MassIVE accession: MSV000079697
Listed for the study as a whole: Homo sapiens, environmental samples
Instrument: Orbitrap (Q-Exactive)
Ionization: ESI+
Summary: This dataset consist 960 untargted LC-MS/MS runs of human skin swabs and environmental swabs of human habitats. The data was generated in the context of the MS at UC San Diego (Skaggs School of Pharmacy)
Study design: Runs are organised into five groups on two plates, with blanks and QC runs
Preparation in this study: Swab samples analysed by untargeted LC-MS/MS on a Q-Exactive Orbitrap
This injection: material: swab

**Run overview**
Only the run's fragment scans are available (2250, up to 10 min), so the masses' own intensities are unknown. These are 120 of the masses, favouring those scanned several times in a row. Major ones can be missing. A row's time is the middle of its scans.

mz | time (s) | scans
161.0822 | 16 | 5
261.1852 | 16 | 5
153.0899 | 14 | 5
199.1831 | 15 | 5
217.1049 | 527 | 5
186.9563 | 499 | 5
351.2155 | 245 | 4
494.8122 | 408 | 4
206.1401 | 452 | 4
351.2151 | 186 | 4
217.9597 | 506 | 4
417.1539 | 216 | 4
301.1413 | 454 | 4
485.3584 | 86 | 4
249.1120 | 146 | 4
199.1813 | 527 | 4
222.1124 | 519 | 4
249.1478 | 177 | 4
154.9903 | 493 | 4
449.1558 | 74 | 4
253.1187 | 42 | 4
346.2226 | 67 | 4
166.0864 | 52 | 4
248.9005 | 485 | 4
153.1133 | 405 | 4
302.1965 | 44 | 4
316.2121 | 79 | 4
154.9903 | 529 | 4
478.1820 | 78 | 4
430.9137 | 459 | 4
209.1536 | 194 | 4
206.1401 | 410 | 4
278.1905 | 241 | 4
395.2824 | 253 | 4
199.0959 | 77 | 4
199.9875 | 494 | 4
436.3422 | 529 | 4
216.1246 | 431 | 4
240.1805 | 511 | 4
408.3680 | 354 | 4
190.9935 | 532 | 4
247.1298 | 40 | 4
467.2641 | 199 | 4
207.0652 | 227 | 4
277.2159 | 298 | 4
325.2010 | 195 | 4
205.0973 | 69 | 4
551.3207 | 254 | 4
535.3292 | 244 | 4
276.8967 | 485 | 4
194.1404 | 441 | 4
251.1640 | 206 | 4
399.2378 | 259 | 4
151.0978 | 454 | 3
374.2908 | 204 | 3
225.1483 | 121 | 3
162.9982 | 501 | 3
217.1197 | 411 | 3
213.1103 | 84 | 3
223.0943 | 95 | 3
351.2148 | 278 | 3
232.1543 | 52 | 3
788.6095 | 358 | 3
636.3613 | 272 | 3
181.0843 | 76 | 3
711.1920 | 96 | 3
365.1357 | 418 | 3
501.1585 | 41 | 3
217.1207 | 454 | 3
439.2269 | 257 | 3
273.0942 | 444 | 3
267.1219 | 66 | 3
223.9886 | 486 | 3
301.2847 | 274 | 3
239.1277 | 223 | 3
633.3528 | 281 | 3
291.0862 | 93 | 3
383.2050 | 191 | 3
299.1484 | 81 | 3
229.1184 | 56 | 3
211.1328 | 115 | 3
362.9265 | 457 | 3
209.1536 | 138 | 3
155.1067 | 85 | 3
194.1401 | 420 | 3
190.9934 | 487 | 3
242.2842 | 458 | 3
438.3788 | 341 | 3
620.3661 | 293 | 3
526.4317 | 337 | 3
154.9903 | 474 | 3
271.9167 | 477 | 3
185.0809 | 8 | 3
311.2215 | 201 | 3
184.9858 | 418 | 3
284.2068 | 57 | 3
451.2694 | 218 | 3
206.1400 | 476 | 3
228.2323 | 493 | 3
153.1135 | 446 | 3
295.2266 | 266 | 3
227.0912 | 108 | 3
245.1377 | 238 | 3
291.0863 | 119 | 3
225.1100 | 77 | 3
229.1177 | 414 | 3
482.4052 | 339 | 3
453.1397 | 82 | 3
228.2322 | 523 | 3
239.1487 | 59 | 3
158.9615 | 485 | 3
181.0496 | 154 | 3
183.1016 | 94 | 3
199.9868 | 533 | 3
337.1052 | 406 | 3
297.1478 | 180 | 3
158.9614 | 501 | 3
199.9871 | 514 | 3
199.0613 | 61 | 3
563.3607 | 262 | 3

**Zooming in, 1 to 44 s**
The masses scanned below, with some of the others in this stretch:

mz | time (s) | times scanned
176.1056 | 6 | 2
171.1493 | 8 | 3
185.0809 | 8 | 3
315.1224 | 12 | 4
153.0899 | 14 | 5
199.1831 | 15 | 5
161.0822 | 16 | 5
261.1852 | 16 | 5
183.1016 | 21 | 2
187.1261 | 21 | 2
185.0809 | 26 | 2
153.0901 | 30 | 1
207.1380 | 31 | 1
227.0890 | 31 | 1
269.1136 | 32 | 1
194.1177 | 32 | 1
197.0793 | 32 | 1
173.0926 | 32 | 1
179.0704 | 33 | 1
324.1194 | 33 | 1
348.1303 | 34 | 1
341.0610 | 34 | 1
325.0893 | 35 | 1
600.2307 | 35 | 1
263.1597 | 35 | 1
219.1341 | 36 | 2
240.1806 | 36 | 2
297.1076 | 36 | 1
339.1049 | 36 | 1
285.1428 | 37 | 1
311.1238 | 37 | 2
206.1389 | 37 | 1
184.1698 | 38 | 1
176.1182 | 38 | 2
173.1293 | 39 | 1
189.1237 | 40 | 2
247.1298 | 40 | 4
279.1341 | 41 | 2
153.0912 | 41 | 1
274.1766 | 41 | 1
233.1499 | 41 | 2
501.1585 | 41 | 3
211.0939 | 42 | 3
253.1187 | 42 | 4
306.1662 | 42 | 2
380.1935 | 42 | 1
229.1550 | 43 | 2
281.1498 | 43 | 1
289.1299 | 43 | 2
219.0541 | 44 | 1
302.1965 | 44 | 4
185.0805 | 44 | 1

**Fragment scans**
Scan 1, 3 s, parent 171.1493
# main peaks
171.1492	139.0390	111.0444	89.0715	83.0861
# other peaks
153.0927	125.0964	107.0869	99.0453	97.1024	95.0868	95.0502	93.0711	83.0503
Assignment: Ion C9H19N2O+, likely [M+H]+ of C9H18N2O; structure open.
Ranked candidates for C9H18N2O [M+H]+:
3-Cyclohexyl-1,1-dimethylurea, CN(C)C(=O)NC1CCCCC1, p=0.25
1-Cyclohexyl-3-ethylurea, CCNC(=O)NC1CCCCC1, p=0.05
something else, p=0.70

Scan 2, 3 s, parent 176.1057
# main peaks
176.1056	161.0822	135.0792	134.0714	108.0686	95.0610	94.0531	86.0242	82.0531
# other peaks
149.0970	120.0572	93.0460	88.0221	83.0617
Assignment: By mass alone: 161.0822 C8H9N4+, 134.0714 C7H8N3+. No confident formula. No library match.

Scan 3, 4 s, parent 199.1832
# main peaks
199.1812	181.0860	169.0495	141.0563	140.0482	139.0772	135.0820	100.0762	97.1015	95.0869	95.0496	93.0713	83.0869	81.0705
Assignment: No confident formula. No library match.

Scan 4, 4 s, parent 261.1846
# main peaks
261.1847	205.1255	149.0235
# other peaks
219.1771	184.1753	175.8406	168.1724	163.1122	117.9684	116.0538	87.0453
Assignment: Tentative composition C17H25O2+. A better scan would help confirm this.

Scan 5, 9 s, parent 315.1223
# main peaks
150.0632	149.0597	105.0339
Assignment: Likely Diethylene glycol dibenzoate, O=C(OCCOCCOC(=O)c1ccccc1)c1ccccc1 or a close isomer (C18H18O5, [M+H]+).
Ranked candidates for C18H18O5 [M+H]+:
Diethylene glycol dibenzoate, O=C(OCCOCCOC(=O)c1ccccc1)c1ccccc1, p=0.42
something else, p=0.58

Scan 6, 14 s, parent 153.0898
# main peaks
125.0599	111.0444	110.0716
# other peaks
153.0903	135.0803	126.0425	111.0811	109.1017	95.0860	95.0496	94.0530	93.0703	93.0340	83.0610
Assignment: Mass differences fit C2H4 to 125.0599. Ion C9H13O2+, likely [M+H]+ of C9H12O2; structure open.

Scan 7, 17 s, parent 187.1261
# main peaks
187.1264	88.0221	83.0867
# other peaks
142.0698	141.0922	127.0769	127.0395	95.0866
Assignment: [M+H]+ of C9H18N2S; best candidate, uncertain: 3-cyclohexyl-1,1-dimethylthiourea, CN(C)C(=S)NC1CCCCC1.
Ranked candidates for C9H18N2S [M+H]+:
3-cyclohexyl-1,1-dimethylthiourea, CN(C)C(=S)NC1CCCCC1, p=0.65
something else, p=0.35

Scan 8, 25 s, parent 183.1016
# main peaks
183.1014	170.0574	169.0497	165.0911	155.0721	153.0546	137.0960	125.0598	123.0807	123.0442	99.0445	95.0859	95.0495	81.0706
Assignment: Mass differences fit H2O to 165.0911, CH2O2 to 137.0960. Ion C10H15O3+, likely [M+H]+ of C10H14O3; structure open.

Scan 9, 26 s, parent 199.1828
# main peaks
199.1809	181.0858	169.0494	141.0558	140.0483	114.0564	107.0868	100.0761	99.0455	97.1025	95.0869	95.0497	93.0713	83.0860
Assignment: By mass alone: 100.0761 C5H10NO+, 83.0860 C6H11+. No confident formula. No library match.

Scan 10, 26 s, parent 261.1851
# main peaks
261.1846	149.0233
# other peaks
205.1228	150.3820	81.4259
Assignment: Mass differences fit C4H8 to 205.1228. Tentative composition C17H25O2+. A better scan would help confirm this.

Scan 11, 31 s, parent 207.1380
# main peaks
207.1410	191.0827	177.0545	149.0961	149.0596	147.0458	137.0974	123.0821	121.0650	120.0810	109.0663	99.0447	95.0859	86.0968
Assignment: By mass alone: 149.0961 C10H13O+, 121.0650 C8H9O+, 99.0447 C5H7O2+, 95.0859 C7H11+, 86.0968 C5H12N+. Commonly read as 86.0968 (leucine or isoleucine immonium), though other structures fit. No confident formula. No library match.

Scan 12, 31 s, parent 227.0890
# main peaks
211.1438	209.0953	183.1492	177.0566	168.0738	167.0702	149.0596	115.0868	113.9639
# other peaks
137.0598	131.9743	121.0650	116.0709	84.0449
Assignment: Ion C11H15O5+, likely [M+H]+ of C11H14O5; structure open. Some main peaks are unassigned, so the spectrum may be mixed.

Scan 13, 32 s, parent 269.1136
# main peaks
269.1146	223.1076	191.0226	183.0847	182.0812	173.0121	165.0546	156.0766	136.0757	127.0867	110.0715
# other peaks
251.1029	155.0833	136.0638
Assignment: Mass differences fit CH2O2 to 223.1076. Likely Ser-Tyr, NC(CO)C(=O)NC(Cc1ccc(O)cc1)C(=O)O or a close isomer (C12H16N2O5, [M+H]+). Class: Carboxylic acids and derivatives.
Ranked candidates for C12H16N2O5 [M+H]+:
Ser-Tyr, NC(CO)C(=O)NC(Cc1ccc(O)cc1)C(=O)O, p=0.41
something else, p=0.59

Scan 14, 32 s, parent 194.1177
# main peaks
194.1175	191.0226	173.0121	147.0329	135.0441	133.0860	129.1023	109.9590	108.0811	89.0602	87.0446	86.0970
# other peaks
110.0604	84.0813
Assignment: Mass differences fit C3H9N to 135.0441. Composition C11H16NO2+; not identified further. A better scan would help confirm this.

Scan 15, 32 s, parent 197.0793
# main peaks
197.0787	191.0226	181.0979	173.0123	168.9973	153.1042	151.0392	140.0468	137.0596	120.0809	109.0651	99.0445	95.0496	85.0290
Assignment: By mass alone: 120.0809 C8H10N+, 109.0651 C7H9O+, 99.0445 C5H7O2+, 85.0290 C4H5O2+. Commonly read as 120.0809 (phenylalanine immonium), though other structures fit. No confident formula. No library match.

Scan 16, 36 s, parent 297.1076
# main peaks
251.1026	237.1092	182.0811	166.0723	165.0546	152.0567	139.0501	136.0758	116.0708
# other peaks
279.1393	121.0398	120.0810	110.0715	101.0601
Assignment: Mass differences fit CH2O2 to 251.1026. Tentative composition C13H17N2O6+. A better scan would help confirm this.

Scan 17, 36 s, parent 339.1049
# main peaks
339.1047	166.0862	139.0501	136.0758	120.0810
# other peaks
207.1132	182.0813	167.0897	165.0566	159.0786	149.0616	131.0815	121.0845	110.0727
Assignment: By mass alone: 139.0501 C6H7N2O2+, 136.0758 C8H10NO+, 131.0815 C5H11N2O2+, 120.0810 C8H10N+. Commonly read as 120.0810 (phenylalanine immonium), though other structures fit. No confident formula. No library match.

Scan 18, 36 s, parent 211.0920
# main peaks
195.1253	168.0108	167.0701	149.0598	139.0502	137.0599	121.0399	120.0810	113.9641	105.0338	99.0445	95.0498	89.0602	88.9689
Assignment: By mass alone: 120.0810 C8H10N+, 95.0498 C6H7O+. Commonly read as 120.0810 (phenylalanine immonium), though other structures fit. No confident formula. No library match.

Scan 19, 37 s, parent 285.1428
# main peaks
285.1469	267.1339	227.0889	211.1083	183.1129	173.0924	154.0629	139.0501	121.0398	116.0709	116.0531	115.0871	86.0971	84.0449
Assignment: By mass alone: 173.0924 C7H13N2O3+, 139.0501 C6H7N2O2+, 116.0709 C5H10NO2+, 115.0871 C5H11N2O+, 86.0971 C5H12N+. Commonly read as 86.0971 (leucine or isoleucine immonium), though other structures fit. No confident formula. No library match.

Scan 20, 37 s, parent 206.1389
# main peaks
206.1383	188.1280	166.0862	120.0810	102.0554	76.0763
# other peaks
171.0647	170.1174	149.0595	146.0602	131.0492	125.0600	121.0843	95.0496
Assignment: Mass differences fit H2O to 188.1280. [M+H]+ of C9H19NO4, probably Dexpanthenol, CC(C)(CO)C(O)C(=O)NCCCO.
Ranked candidates for C9H19NO4 [M+H]+:
Dexpanthenol, CC(C)(CO)C(O)C(=O)NCCCO, p=0.73
something else, p=0.27

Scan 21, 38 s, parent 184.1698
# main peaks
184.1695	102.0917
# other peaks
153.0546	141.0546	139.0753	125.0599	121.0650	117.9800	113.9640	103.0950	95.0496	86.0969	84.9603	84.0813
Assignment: Ion C11H22NO+, likely [M+H]+ of C11H21NO; structure open.

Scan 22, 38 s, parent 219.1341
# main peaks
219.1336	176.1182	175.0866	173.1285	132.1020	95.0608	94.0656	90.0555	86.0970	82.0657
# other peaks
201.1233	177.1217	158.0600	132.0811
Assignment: Mass differences fit CH2O2 to 173.1285. Composition C9H19N2O4+; not identified further. Class: Carboxylic acids and derivatives.

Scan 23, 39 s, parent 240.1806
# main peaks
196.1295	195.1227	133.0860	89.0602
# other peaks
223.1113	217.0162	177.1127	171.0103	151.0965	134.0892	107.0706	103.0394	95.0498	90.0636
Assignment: Mass differences fit C2H7N to 195.1227. [M+NH4]+ of C10H22O5, probably 3,6,9,12-Tetraoxatetradecan-1-ol, CCOCCOCCOCCOCCO. Class: Organooxygen compounds.
Ranked candidates for C10H22O5 [M+NH4]+:
3,6,9,12-Tetraoxatetradecan-1-ol, CCOCCOCCOCCOCCO, p=0.71
something else, p=0.29

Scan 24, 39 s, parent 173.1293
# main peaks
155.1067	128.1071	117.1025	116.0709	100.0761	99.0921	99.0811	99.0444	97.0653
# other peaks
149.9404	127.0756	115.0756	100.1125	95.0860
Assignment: Mass differences fit CH3NO to 128.1071. Tentative composition C8H17N2O2+. Class: Carboxylic acids and derivatives. May be an in-source fragment.

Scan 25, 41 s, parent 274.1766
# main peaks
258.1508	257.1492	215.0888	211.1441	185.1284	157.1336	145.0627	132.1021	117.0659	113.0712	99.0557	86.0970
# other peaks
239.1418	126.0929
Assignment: Tentative composition C12H24N3O4+.
Ranked candidates for C12H23N3O4 [M+H]+:
Ala-Ile-Ala, CCC(C)C(NC(=O)C(C)N)C(=O)NC(C)C(=O)O, p=0.06
Ala-Leu-Ala, CC(C)CC(NC(=O)C(C)N)C(=O)NC(C)C(=O)O, p=0.03
Leu-Ala-Ala, CC(C)CC(N)C(=O)NC(C)C(=O)NC(C)C(=O)O, p=0.03
Ile-Ala-Ala, CCC(C)C(N)C(=O)NC(C)C(=O)NC(C)C(=O)O, p=0.03
something else, p=0.85

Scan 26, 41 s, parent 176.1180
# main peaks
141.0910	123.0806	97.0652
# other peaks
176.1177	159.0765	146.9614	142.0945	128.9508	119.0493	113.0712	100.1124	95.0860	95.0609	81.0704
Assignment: Tentative composition C10H14N3+. A better scan would help confirm this. Some main peaks are unassigned, so the spectrum may be mixed.

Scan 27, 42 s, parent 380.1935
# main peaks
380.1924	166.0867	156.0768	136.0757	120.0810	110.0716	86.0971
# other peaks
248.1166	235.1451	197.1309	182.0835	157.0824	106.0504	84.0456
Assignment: Tentative composition C17H26N5O5+.
Ranked candidates for C17H25N5O5 [M+H]+:
CCC(C)C(NC(=O)C1CCC(=O)N1)C(=O)NC(Cc1cnc[nH]1)C(=O)O (in silico), p=0.12
something else, p=0.88

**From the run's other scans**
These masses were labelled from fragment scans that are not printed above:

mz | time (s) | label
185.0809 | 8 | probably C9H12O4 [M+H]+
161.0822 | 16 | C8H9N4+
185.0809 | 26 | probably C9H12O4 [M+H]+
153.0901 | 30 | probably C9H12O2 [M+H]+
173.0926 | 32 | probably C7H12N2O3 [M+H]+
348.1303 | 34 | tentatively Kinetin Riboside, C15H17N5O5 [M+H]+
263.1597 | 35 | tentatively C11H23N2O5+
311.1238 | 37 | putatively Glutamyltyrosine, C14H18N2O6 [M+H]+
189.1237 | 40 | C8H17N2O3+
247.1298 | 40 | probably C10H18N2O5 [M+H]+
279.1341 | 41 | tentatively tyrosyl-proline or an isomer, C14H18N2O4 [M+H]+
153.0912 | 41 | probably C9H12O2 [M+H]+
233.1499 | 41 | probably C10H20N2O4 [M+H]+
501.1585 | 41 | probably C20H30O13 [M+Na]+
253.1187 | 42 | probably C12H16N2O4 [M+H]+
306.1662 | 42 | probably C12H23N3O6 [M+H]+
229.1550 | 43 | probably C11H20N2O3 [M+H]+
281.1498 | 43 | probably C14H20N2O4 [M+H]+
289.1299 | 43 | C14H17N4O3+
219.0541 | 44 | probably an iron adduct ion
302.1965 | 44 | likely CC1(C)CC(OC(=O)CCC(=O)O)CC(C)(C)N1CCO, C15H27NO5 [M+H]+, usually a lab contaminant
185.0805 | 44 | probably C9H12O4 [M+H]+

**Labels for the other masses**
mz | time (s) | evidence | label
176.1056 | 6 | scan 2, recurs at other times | unlabelled (perhaps background, or a peak's tail)
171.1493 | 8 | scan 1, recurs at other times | probably C9H18N2O [M+H]+ (perhaps background, or a peak's tail)
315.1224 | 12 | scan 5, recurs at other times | likely Diethylene glycol dibenzoate or an isomer, C18H18O5 [M+H]+, usually a lab contaminant (perhaps background, or a peak's tail)
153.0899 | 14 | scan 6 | probably C9H12O2 [M+H]+
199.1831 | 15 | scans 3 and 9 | unlabelled
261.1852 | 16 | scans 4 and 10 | tentatively C17H25O2+
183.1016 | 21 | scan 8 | probably C10H14O3 [M+H]+
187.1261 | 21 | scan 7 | tentatively 3-cyclohexyl-1,1-dimethylthiourea, C9H18N2S [M+H]+
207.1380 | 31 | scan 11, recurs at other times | unlabelled (perhaps background, or a peak's tail)
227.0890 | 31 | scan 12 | probably C11H14O5 [M+H]+ (the spectrum may be mixed)
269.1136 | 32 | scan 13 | likely Ser-Tyr or an isomer, C12H16N2O5 [M+H]+
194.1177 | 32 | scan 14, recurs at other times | probably C11H16NO2+ (perhaps background, or a peak's tail)
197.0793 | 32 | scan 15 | unlabelled
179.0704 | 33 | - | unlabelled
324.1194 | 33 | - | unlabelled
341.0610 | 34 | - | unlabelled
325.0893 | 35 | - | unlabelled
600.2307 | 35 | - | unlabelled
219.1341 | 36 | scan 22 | C9H19N2O4+
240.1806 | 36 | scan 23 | likely 3,6,9,12-Tetraoxatetradecan-1-ol, C10H22O5 [M+NH4]+, usually a lab contaminant
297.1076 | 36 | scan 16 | tentatively C13H17N2O6+
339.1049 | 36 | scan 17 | unlabelled
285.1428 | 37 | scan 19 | unlabelled
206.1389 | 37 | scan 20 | likely Dexpanthenol, C9H19NO4 [M+H]+
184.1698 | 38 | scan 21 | probably C11H21NO [M+H]+
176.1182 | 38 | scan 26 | tentatively C10H14N3+ (the spectrum may be mixed)
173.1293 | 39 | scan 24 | tentatively C8H17N2O2+
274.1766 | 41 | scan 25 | tentatively C12H24N3O4+
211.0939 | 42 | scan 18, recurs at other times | unlabelled (perhaps background, or a peak's tail)
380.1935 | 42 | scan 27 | tentatively C17H26N5O5+